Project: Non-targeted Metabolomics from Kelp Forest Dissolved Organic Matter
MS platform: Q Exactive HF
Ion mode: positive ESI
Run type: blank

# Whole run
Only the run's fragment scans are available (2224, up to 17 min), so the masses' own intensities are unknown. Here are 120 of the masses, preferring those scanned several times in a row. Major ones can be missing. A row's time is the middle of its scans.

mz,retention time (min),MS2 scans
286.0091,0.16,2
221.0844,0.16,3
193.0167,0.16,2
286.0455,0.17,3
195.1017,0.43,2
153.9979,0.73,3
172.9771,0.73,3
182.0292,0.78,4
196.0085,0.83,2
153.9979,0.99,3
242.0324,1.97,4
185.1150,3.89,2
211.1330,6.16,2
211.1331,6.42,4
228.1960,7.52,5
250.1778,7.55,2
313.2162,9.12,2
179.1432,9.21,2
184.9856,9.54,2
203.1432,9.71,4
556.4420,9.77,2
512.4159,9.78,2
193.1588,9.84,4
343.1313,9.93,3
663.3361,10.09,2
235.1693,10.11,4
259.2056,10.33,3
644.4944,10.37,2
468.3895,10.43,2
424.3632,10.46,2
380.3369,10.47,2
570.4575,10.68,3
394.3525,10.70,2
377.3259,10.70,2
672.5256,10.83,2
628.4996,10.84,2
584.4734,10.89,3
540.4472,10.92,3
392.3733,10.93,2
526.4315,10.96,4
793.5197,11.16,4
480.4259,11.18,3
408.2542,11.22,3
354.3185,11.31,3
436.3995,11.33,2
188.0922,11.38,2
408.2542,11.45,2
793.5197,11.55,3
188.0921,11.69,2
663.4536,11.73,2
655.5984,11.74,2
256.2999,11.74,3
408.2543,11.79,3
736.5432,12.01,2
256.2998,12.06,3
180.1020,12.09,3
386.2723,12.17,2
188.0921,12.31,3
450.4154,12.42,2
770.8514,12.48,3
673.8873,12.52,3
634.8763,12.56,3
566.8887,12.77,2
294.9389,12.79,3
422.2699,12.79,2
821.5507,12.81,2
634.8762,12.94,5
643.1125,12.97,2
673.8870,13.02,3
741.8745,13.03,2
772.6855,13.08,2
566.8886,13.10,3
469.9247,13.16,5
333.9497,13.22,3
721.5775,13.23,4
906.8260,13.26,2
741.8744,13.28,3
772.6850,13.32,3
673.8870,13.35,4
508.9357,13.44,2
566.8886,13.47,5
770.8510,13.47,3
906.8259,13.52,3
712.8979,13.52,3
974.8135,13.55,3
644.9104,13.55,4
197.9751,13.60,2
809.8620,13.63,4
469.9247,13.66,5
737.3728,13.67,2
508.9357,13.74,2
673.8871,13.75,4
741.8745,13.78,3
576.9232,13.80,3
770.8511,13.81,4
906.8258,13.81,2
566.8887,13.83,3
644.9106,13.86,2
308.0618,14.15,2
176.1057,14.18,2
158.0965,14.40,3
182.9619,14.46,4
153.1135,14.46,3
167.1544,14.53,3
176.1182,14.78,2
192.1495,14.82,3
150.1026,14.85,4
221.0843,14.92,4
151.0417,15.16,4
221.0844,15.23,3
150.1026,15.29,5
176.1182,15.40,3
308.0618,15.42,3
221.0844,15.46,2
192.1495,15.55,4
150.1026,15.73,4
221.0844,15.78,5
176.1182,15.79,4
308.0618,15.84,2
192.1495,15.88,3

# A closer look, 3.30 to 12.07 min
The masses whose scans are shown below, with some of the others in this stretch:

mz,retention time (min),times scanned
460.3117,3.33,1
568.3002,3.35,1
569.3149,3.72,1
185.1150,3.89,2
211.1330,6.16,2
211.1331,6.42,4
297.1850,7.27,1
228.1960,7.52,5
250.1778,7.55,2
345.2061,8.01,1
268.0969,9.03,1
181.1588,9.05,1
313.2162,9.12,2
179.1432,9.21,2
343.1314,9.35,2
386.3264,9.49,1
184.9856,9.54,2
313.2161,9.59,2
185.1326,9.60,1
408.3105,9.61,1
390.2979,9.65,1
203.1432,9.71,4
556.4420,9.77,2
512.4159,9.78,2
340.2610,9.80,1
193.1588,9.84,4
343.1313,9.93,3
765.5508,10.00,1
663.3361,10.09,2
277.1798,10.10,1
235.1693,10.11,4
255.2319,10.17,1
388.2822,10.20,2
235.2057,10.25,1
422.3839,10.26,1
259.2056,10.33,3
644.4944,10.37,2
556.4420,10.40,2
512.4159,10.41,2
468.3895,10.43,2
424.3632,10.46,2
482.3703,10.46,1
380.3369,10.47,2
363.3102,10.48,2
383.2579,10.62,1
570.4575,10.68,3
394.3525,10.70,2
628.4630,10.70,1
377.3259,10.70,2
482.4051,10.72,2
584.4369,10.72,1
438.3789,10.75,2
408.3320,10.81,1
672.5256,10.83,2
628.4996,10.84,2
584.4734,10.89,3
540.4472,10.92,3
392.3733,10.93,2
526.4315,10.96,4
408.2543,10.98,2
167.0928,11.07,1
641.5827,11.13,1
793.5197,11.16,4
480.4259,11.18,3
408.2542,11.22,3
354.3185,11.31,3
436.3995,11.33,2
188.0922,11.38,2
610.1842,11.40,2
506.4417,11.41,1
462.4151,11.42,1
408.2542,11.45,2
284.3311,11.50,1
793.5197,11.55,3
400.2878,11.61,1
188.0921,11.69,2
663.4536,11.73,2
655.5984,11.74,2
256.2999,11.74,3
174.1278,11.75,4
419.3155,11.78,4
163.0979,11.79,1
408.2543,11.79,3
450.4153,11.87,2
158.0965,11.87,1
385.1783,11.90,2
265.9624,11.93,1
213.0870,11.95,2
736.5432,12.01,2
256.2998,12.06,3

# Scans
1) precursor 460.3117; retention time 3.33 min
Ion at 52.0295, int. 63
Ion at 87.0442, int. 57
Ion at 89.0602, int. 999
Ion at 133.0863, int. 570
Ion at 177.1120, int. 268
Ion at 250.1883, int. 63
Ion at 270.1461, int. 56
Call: Ion C20H46NO10+, likely [M+NH4]+ of C20H42O10; structure open. (p = 0.97). Class: Organooxygen compounds.
Ranked candidates for C20H42O10 [M+NH4]+: OCCOCCOCCOCCOCCCCOCCOCCOCCOCCO: 0.48 | PEG-10EO, CCOCCOCCOCCOCCOCCOCCOCCOCCOCCO: 0.08 | not listed: 0.44
Peak formulas, by exact mass: 177.1120 C8H17O4+ | 133.0863 C6H13O3+ | 89.0602 C4H9O2+ | 87.0442 C4H7O2+

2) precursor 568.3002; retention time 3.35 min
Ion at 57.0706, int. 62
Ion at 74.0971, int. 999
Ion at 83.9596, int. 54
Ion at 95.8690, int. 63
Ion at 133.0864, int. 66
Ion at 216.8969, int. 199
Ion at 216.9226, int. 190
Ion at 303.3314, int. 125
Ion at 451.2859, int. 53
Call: Not annotated.

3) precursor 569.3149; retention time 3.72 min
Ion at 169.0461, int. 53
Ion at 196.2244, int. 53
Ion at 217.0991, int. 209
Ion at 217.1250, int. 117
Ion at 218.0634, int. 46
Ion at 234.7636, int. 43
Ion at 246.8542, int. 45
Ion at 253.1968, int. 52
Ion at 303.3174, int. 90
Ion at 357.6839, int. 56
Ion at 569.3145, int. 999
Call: The ion is C24H50NaO13+. Another ion of the same compound would help confirm this.

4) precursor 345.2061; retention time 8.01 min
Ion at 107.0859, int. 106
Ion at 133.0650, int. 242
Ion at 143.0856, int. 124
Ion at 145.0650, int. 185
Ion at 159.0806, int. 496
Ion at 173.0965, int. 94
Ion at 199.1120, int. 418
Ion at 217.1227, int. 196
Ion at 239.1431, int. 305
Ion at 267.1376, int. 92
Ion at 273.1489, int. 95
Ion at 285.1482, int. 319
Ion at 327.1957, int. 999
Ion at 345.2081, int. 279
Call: Ion C21H29O4+, likely [M+H]+ of C21H28O4; structure open. (p = 0.75).
Ranked candidates for C21H28O4 [M+H]+: Methyl 15-hydroxy-7-oxodehydroabietate, COC(=O)C1(C)CCCC2(C)c3ccc(C(C)(C)O)cc3C(=O)CC12: 0.08 | CC(C)c1cc2c(cc1C(=O)O)C1(C)CCCC(C)(C(=O)O)C1CC2: 0.07 | CC12CCC3c4ccc(O)cc4CCC3C1C(CCC(=O)O)CC2O: 0.04 | CCC(C)(O)c1ccc2c(c1)C(=O)CC1C(C)(C(=O)O)CCCC21C (in silico): 0.03 | not listed: 0.78
Peak formulas, by exact mass: 345.2081 C21H29O4+ (precursor) | 327.1957 C21H27O3+ | 273.1489 C17H21O3+ | 239.1431 C17H19O+ | 217.1227 C14H17O2+ | 199.1120 C14H15O+ | 173.0965 C12H13O+ | 159.0806 C11H11O+ | 145.0650 C10H9O+ | 143.0856 C11H11+ | 133.0650 C9H9O+ | 107.0859 C8H11+

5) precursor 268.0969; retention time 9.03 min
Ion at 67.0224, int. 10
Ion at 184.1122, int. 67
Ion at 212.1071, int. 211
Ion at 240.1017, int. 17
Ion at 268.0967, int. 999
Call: The ion is C16H14NO3+. (p = 1.00). Class: Coumarins and derivatives.
Peak formulas, by exact mass: 268.0967 C16H14NO3+ (precursor) | 240.1017 C15H14NO2+ | 212.1071 C14H14NO+ | 184.1122 C13H14N+

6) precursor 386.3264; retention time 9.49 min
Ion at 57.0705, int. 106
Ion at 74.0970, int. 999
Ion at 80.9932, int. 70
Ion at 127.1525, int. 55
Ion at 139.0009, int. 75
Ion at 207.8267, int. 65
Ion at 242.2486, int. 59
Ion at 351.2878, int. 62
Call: The ion is C22H44NO4+. (p = 0.99).
Peak formulas, by exact mass: 242.2486 C15H32NO+ | 74.0970 C4H12N+ | 57.0705 C4H9+

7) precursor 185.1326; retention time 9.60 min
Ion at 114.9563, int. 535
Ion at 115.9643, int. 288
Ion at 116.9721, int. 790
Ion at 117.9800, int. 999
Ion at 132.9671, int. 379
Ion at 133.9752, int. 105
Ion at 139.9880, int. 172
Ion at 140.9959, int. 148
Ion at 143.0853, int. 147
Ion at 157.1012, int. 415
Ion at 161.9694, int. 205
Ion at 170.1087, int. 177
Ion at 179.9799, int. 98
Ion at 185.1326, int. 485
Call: The ion is C14H17+. Another ion of the same compound would help confirm this. Much of the strong signal is not assigned to this ion.

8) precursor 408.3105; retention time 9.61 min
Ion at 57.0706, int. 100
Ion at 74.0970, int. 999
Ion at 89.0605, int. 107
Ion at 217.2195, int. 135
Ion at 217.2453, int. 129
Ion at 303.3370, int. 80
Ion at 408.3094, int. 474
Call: The ion is C24H42NO4+. (p = 0.97).
Peak formulas, by exact mass: 408.3094 C24H42NO4+ (precursor) | 74.0970 C4H12N+ | 57.0706 C4H9+

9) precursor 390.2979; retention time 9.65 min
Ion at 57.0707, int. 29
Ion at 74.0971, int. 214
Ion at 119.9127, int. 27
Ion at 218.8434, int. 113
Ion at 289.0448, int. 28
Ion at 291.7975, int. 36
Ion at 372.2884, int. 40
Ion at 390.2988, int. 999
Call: Losses from the precursor: H2O to 372.2884.

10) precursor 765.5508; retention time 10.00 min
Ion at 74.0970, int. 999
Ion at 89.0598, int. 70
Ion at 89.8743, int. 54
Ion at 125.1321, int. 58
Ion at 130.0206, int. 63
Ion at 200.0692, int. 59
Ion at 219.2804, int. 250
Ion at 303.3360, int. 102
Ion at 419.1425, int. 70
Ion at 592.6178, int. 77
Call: Unknown.

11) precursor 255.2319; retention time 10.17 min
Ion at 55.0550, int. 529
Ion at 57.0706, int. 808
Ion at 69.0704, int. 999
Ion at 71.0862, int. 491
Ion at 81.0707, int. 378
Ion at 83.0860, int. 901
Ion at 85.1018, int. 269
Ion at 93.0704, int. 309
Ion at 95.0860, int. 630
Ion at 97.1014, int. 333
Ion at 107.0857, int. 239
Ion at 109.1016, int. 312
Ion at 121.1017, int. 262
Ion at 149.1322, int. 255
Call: The ion is C16H31O2+. (p = 1.00). Class: Fatty Acyls.
Peak formulas, by exact mass: 121.1017 C9H13+ | 109.1016 C8H13+ | 107.0857 C8H11+ | 97.1014 C7H13+ | 95.0860 C7H11+ | 93.0704 C7H9+ | 85.1018 C6H13+ | 83.0860 C6H11+ | 81.0707 C6H9+ | 71.0862 C5H11+ | 69.0704 C5H9+ | 57.0706 C4H9+ | 55.0550 C4H7+

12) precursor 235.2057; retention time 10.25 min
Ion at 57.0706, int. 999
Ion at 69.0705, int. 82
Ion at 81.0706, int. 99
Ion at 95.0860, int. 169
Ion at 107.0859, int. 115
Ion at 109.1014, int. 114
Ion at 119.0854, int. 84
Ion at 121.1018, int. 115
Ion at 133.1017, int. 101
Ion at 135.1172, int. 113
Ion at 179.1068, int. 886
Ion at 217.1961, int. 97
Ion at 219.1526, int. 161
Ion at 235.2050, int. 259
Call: The ion is C16H27O+. (p = 0.99).
Peak formulas, by exact mass: 235.2050 C16H27O+ (precursor) | 217.1961 C16H25+ | 135.1172 C10H15+ | 133.1017 C10H13+ | 121.1018 C9H13+ | 119.0854 C9H11+ | 109.1014 C8H13+ | 107.0859 C8H11+ | 95.0860 C7H11+ | 81.0706 C6H9+ | 69.0705 C5H9+ | 57.0706 C4H9+

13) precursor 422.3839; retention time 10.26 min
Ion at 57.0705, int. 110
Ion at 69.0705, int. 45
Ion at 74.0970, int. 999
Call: Not annotated.

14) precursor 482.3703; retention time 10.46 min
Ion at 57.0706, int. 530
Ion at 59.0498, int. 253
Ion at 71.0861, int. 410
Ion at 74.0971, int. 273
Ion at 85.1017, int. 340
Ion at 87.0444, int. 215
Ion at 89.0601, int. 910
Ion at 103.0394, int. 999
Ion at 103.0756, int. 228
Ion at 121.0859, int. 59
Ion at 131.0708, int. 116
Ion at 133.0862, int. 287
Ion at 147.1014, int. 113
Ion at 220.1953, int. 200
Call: The ion is C24H52NO8+. (p = 0.99).
Peak formulas, by exact mass: 147.1014 C7H15O3+ | 133.0862 C6H13O3+ | 131.0708 C6H11O3+ | 121.0859 C5H13O3+ | 103.0756 C5H11O2+ | 103.0394 C4H7O3+ | 89.0601 C4H9O2+ | 87.0444 C4H7O2+ | 85.1017 C6H13+ | 71.0861 C5H11+ | 59.0498 C3H7O+ | 57.0706 C4H9+

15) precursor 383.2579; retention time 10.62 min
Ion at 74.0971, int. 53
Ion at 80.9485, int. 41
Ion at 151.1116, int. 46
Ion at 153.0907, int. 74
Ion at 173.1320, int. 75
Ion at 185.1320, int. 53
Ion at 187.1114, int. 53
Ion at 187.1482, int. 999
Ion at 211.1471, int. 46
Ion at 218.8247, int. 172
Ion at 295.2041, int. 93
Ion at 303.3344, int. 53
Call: Candidate ion formulas, none certain: C25H35O3+ 0.09.

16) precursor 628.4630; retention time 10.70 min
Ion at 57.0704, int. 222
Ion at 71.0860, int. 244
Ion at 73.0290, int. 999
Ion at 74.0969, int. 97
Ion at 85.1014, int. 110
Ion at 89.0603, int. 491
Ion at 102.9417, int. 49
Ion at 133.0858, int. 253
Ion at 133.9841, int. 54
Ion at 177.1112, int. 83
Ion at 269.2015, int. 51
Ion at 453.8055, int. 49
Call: Ion C31H66NO11+, likely [M+NH4]+ of C31H62O11; structure open. (p = 0.97).
Peak formulas, by exact mass: 133.0858 C6H13O3+ | 89.0603 C4H9O2+ | 85.1014 C6H13+ | 73.0290 C3H5O2+ | 71.0860 C5H11+ | 57.0704 C4H9+

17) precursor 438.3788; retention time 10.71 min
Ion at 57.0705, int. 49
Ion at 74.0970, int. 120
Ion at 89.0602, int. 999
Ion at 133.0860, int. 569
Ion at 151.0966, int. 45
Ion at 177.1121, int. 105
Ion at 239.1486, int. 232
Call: Ion C23H52NO6+, likely [M+NH4]+ of C23H48O6; structure open. (p = 0.94). Class: Organooxygen compounds.
Ranked candidates for C23H48O6 [M+NH4]+: 2-[2-[2-[2-(2-tridecoxyethoxy)ethoxy]ethoxy]ethoxy]ethanol, CCCCCCCCCCCCCOCCOCCOCCOCCOCCO: 0.19 | CCCCCCCCCCCC(C)OCCOCCOCCOCCOCCO (in silico): 0.13 | not listed: 0.68
Peak formulas, by exact mass: 151.0966 C6H15O4+ | 57.0705 C4H9+

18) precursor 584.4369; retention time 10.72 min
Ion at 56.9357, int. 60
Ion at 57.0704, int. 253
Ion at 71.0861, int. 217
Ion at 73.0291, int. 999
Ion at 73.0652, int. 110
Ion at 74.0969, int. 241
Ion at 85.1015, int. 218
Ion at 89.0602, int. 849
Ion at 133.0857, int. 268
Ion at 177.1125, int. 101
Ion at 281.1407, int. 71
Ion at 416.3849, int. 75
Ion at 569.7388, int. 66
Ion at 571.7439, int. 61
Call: The ion is C29H62NO10+. (p = 0.99). Class: Carboxylic acids and derivatives.
Peak formulas, by exact mass: 177.1125 C8H17O4+ | 133.0857 C6H13O3+ | 89.0602 C4H9O2+ | 85.1015 C6H13+ | 73.0652 C4H9O+ | 73.0291 C3H5O2+ | 71.0861 C5H11+ | 57.0704 C4H9+

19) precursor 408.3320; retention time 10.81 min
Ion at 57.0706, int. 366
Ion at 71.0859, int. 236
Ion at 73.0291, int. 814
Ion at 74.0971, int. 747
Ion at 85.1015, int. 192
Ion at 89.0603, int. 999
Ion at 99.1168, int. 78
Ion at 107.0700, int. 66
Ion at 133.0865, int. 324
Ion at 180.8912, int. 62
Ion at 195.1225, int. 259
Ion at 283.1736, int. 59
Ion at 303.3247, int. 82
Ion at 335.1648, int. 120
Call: The ion is C21H46NO6+. (p = 0.98).
Peak formulas, by exact mass: 195.1225 C8H19O5+ | 107.0700 C4H11O3+ | 99.1168 C7H15+ | 85.1015 C6H13+ | 73.0291 C3H5O2+ | 71.0859 C5H11+ | 57.0706 C4H9+

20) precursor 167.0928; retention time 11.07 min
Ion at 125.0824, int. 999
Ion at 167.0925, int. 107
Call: Ion C7H11N4O+, likely [M+H]+ of C7H10N4O; structure open. (p = 0.91).
Ranked candidates for C7H10N4O [M+H]+: CC(=O)Nc1nnc(C)c(C)n1 (in silico): 0.09 | CC(=O)Nc1ncc(C)c(N)n1 (in silico): 0.05 | not listed: 0.86
Peak formulas, by exact mass: 167.0925 C7H11N4O+ (precursor) | 125.0824 C5H9N4+

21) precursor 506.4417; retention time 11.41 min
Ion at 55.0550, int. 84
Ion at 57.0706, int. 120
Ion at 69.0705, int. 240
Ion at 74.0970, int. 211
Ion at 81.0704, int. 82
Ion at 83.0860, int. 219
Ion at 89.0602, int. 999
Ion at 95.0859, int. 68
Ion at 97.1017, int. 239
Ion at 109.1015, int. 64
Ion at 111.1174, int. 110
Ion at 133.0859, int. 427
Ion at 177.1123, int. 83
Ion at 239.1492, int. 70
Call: The ion is C28H60NO6+. (p = 1.00). Class: Organooxygen compounds.
Peak formulas, by exact mass: 239.1492 C10H23O6+ | 111.1174 C8H15+ | 109.1015 C8H13+ | 97.1017 C7H13+ | 95.0859 C7H11+ | 83.0860 C6H11+ | 81.0704 C6H9+ | 69.0705 C5H9+ | 57.0706 C4H9+ | 55.0550 C4H7+

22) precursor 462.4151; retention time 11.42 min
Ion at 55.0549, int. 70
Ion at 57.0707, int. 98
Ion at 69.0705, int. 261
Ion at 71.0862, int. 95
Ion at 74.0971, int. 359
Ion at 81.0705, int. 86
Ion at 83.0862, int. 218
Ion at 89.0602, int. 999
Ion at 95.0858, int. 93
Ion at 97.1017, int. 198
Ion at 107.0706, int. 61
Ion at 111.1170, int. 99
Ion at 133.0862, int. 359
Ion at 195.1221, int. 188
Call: The ion is C26H56NO5+. (p = 0.95). Class: Organooxygen compounds.
Peak formulas, by exact mass: 111.1170 C8H15+ | 107.0706 C4H11O3+ | 97.1017 C7H13+ | 95.0858 C7H11+ | 83.0862 C6H11+ | 81.0705 C6H9+ | 71.0862 C5H11+ | 69.0705 C5H9+ | 57.0707 C4H9+ | 55.0549 C4H7+

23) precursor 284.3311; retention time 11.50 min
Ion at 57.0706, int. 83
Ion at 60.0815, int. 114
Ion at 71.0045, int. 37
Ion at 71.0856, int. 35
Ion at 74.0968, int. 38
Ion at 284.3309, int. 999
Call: The ion is C19H42N+. (p = 1.00). Class: Organonitrogen compounds.
Peak formulas, by exact mass: 284.3309 C19H42N+ (precursor) | 74.0968 C4H12N+ | 71.0856 C5H11+ | 60.0815 C3H10N+ | 57.0706 C4H9+

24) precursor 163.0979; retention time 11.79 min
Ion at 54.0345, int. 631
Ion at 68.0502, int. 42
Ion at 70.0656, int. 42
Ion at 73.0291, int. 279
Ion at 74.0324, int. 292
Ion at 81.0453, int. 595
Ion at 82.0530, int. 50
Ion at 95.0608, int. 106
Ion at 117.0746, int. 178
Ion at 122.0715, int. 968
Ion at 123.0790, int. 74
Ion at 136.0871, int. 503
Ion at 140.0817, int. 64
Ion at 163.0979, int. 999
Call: The ion is C8H11N4+. (p = 1.00).
Peak formulas, by exact mass: 163.0979 C8H11N4+ (precursor) | 136.0871 C7H10N3+ | 122.0715 C6H8N3+ | 95.0608 C5H7N2+ | 81.0453 C4H5N2+ | 70.0656 C4H8N+ | 68.0502 C4H6N+ | 54.0345 C3H4N+

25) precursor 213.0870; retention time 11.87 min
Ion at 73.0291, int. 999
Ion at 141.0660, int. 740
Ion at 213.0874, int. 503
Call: Ion C9H13N2O4+, likely [M+H]+ of C9H12N2O4; structure open. (p = 0.84).
Peak formulas, by exact mass: 213.0874 C9H13N2O4+ (precursor) | 141.0660 C6H9N2O2+ | 73.0291 C3H5O2+

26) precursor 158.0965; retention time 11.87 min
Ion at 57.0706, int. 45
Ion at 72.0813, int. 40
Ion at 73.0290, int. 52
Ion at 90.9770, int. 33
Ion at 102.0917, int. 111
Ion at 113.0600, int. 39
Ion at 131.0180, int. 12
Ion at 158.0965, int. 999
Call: The ion is C11H12N+. Possibly formed in the source.

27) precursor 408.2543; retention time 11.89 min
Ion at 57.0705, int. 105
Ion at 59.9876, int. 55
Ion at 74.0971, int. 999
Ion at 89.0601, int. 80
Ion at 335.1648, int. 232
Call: Candidate ion formulas, none certain: C26H34NO3+ 0.31.

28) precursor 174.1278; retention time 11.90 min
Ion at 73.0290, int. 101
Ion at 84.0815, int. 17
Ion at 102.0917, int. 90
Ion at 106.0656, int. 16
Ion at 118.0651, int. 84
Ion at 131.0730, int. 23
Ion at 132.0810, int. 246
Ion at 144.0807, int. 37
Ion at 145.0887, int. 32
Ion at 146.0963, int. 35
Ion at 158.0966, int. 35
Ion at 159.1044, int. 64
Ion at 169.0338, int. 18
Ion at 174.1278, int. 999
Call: Likely 2,2,4-Trimethyl-1,2-dihydroquinoline, CC1=CC(C)(C)Nc2ccccc21 or a close isomer (C12H15N, [M+H]+). (p = 0.71). Class: Quinolines and derivatives.
Ranked candidates for C12H15N [M+H]+: 2,2,4-Trimethyl-1,2-dihydroquinoline, CC1=CC(C)(C)Nc2ccccc21: 0.46 | not listed: 0.54
Peak formulas, by exact mass: 174.1278 C12H16N+ (precursor) | 159.1044 C11H13N+• | 158.0966 C11H12N+ | 146.0963 C10H12N+ | 145.0887 C10H11N+• | 144.0807 C10H10N+ | 132.0810 C9H10N+ | 118.0651 C8H8N+ | 106.0656 C7H8N+ | 84.0815 C5H10N+

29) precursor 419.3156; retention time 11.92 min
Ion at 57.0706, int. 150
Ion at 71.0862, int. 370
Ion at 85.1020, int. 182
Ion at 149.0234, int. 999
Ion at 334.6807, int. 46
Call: Ion C26H43O4+, likely [M+H]+ of C26H42O4; structure open. (p = 0.99).
Peak formulas, by exact mass: 149.0234 C8H5O3+ | 85.1020 C6H13+ | 71.0862 C5H11+ | 57.0706 C4H9+

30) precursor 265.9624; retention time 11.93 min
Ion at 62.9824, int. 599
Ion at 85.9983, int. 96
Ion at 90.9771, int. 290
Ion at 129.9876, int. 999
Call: Reads as inorganic or metal-containing ion. (p = 0.80)

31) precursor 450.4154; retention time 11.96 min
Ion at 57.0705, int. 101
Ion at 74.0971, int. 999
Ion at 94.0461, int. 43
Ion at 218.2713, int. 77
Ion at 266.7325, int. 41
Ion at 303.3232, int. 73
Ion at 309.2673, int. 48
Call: Unknown.

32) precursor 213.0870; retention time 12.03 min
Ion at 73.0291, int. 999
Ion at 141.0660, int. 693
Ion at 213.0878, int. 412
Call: Ion C9H13N2O4+, likely [M+H]+ of C9H12N2O4; structure open. (p = 0.93).
Peak formulas, by exact mass: 213.0878 C9H13N2O4+ (precursor) | 141.0660 C6H9N2O2+ | 73.0291 C3H5O2+

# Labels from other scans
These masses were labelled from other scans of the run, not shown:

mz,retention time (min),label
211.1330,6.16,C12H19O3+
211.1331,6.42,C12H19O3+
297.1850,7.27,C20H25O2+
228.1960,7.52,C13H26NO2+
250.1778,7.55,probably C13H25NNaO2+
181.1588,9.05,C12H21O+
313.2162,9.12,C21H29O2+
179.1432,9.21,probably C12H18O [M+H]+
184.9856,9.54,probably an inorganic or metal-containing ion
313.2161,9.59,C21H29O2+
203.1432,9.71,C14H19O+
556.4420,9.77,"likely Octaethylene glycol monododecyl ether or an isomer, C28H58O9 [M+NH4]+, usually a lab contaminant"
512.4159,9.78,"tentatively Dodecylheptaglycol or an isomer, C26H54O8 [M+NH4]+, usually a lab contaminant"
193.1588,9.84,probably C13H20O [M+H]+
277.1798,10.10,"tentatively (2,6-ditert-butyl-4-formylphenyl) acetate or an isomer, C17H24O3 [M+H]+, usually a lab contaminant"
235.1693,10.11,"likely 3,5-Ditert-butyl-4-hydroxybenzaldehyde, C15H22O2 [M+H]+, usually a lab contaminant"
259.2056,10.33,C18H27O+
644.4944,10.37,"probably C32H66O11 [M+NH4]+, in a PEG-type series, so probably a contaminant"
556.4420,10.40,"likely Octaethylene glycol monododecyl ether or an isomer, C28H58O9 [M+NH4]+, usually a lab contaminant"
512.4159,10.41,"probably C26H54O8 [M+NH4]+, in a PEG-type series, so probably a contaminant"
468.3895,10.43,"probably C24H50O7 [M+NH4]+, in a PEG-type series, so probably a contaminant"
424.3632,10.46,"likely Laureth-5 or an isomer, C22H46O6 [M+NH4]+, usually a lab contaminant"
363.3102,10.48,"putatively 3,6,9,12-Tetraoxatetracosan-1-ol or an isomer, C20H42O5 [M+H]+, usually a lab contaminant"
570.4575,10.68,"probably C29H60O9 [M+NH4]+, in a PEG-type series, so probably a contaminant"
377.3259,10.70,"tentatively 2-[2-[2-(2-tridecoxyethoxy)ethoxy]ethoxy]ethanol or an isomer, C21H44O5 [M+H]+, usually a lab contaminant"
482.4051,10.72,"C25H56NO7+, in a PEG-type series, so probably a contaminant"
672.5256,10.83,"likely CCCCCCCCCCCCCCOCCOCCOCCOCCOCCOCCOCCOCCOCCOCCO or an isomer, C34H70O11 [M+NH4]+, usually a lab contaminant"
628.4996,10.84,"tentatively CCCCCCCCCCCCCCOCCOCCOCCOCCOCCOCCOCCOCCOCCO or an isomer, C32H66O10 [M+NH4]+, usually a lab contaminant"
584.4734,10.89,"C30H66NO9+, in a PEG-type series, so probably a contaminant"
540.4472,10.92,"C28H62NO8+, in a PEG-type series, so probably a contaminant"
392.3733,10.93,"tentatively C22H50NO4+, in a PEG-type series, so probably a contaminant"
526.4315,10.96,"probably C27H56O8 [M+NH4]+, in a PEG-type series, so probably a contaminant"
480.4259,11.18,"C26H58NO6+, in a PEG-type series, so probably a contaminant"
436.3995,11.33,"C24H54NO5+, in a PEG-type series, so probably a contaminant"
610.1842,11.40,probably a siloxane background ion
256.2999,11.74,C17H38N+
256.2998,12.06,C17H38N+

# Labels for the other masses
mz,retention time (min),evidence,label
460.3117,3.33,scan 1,probably C20H42O10 [M+NH4]+
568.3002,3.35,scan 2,unknown
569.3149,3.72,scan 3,probably C24H50NaO13+
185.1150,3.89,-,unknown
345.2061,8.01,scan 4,probably C21H28O4 [M+H]+
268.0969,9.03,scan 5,C16H14NO3+
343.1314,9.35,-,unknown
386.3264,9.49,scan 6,C22H44NO4+
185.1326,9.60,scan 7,probably C14H17+ (the spectrum may be mixed)
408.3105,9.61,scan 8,C24H42NO4+
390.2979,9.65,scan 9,unknown
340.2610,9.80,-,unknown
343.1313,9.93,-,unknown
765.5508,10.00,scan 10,unknown
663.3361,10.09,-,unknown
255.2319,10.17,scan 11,C16H31O2+
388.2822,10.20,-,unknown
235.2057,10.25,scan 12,C16H27O+
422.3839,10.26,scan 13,unknown
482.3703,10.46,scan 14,C24H52NO8+
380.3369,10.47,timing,"probably [M+NH4]+ of the molecule that gives 363.3102 (putatively 3,6,9,12-Tetraoxatetracosan-1-ol or an isomer), usually a lab contaminant"
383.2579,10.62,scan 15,unknown
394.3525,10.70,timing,"probably [M+NH4]+ of the molecule that gives 377.3259 (C21H44O5), usually a lab contaminant"
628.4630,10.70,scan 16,probably C31H62O11 [M+NH4]+
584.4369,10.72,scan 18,C29H62NO10+
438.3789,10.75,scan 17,"probably C23H48O6 [M+NH4]+, in a PEG-type series, so probably a contaminant"
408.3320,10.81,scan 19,C21H46NO6+
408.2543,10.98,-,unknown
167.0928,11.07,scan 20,probably C7H10N4O [M+H]+
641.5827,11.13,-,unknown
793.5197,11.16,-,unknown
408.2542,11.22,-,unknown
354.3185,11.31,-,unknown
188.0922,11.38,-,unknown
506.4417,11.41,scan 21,"C28H60NO6+, in a PEG-type series, so probably a contaminant"
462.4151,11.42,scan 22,"C26H56NO5+, in a PEG-type series, so probably a contaminant"
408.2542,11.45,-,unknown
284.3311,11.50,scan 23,C19H42N+
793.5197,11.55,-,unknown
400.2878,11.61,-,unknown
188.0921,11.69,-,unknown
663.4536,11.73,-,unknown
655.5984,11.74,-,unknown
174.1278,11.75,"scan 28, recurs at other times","likely 2,2,4-Trimethyl-1,2-dihydroquinoline or an isomer, C12H15N [M+H]+, usually a lab contaminant (perhaps background, or a peak's tail)"
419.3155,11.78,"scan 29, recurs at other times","probably C26H42O4 [M+H]+ (perhaps background, or a peak's tail)"
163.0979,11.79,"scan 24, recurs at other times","C8H11N4+ (perhaps background, or a peak's tail)"
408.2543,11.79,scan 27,unknown
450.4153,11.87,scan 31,unknown
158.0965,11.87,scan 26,probably C11H12N+
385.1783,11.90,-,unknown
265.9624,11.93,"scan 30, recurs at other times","probably an inorganic or metal-containing ion (perhaps background, or a peak's tail)"
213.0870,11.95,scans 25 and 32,probably C9H12N2O4 [M+H]+
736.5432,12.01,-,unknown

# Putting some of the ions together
- At 10.48 min, 2 masses probably come from one molecule, putatively 3,6,9,12-Tetraoxatetracosan-1-ol or an isomer (C20H42O5), usually a lab contaminant: 363.3102 [M+H]+ and 380.3369 [M+NH4]+.
- At 10.70 min, 2 masses probably come from one molecule, tentatively 2-[2-[2-(2-tridecoxyethoxy)ethoxy]ethoxy]ethanol or an isomer (C21H44O5), usually a lab contaminant: 377.3259 [M+H]+ and 394.3525 [M+NH4]+.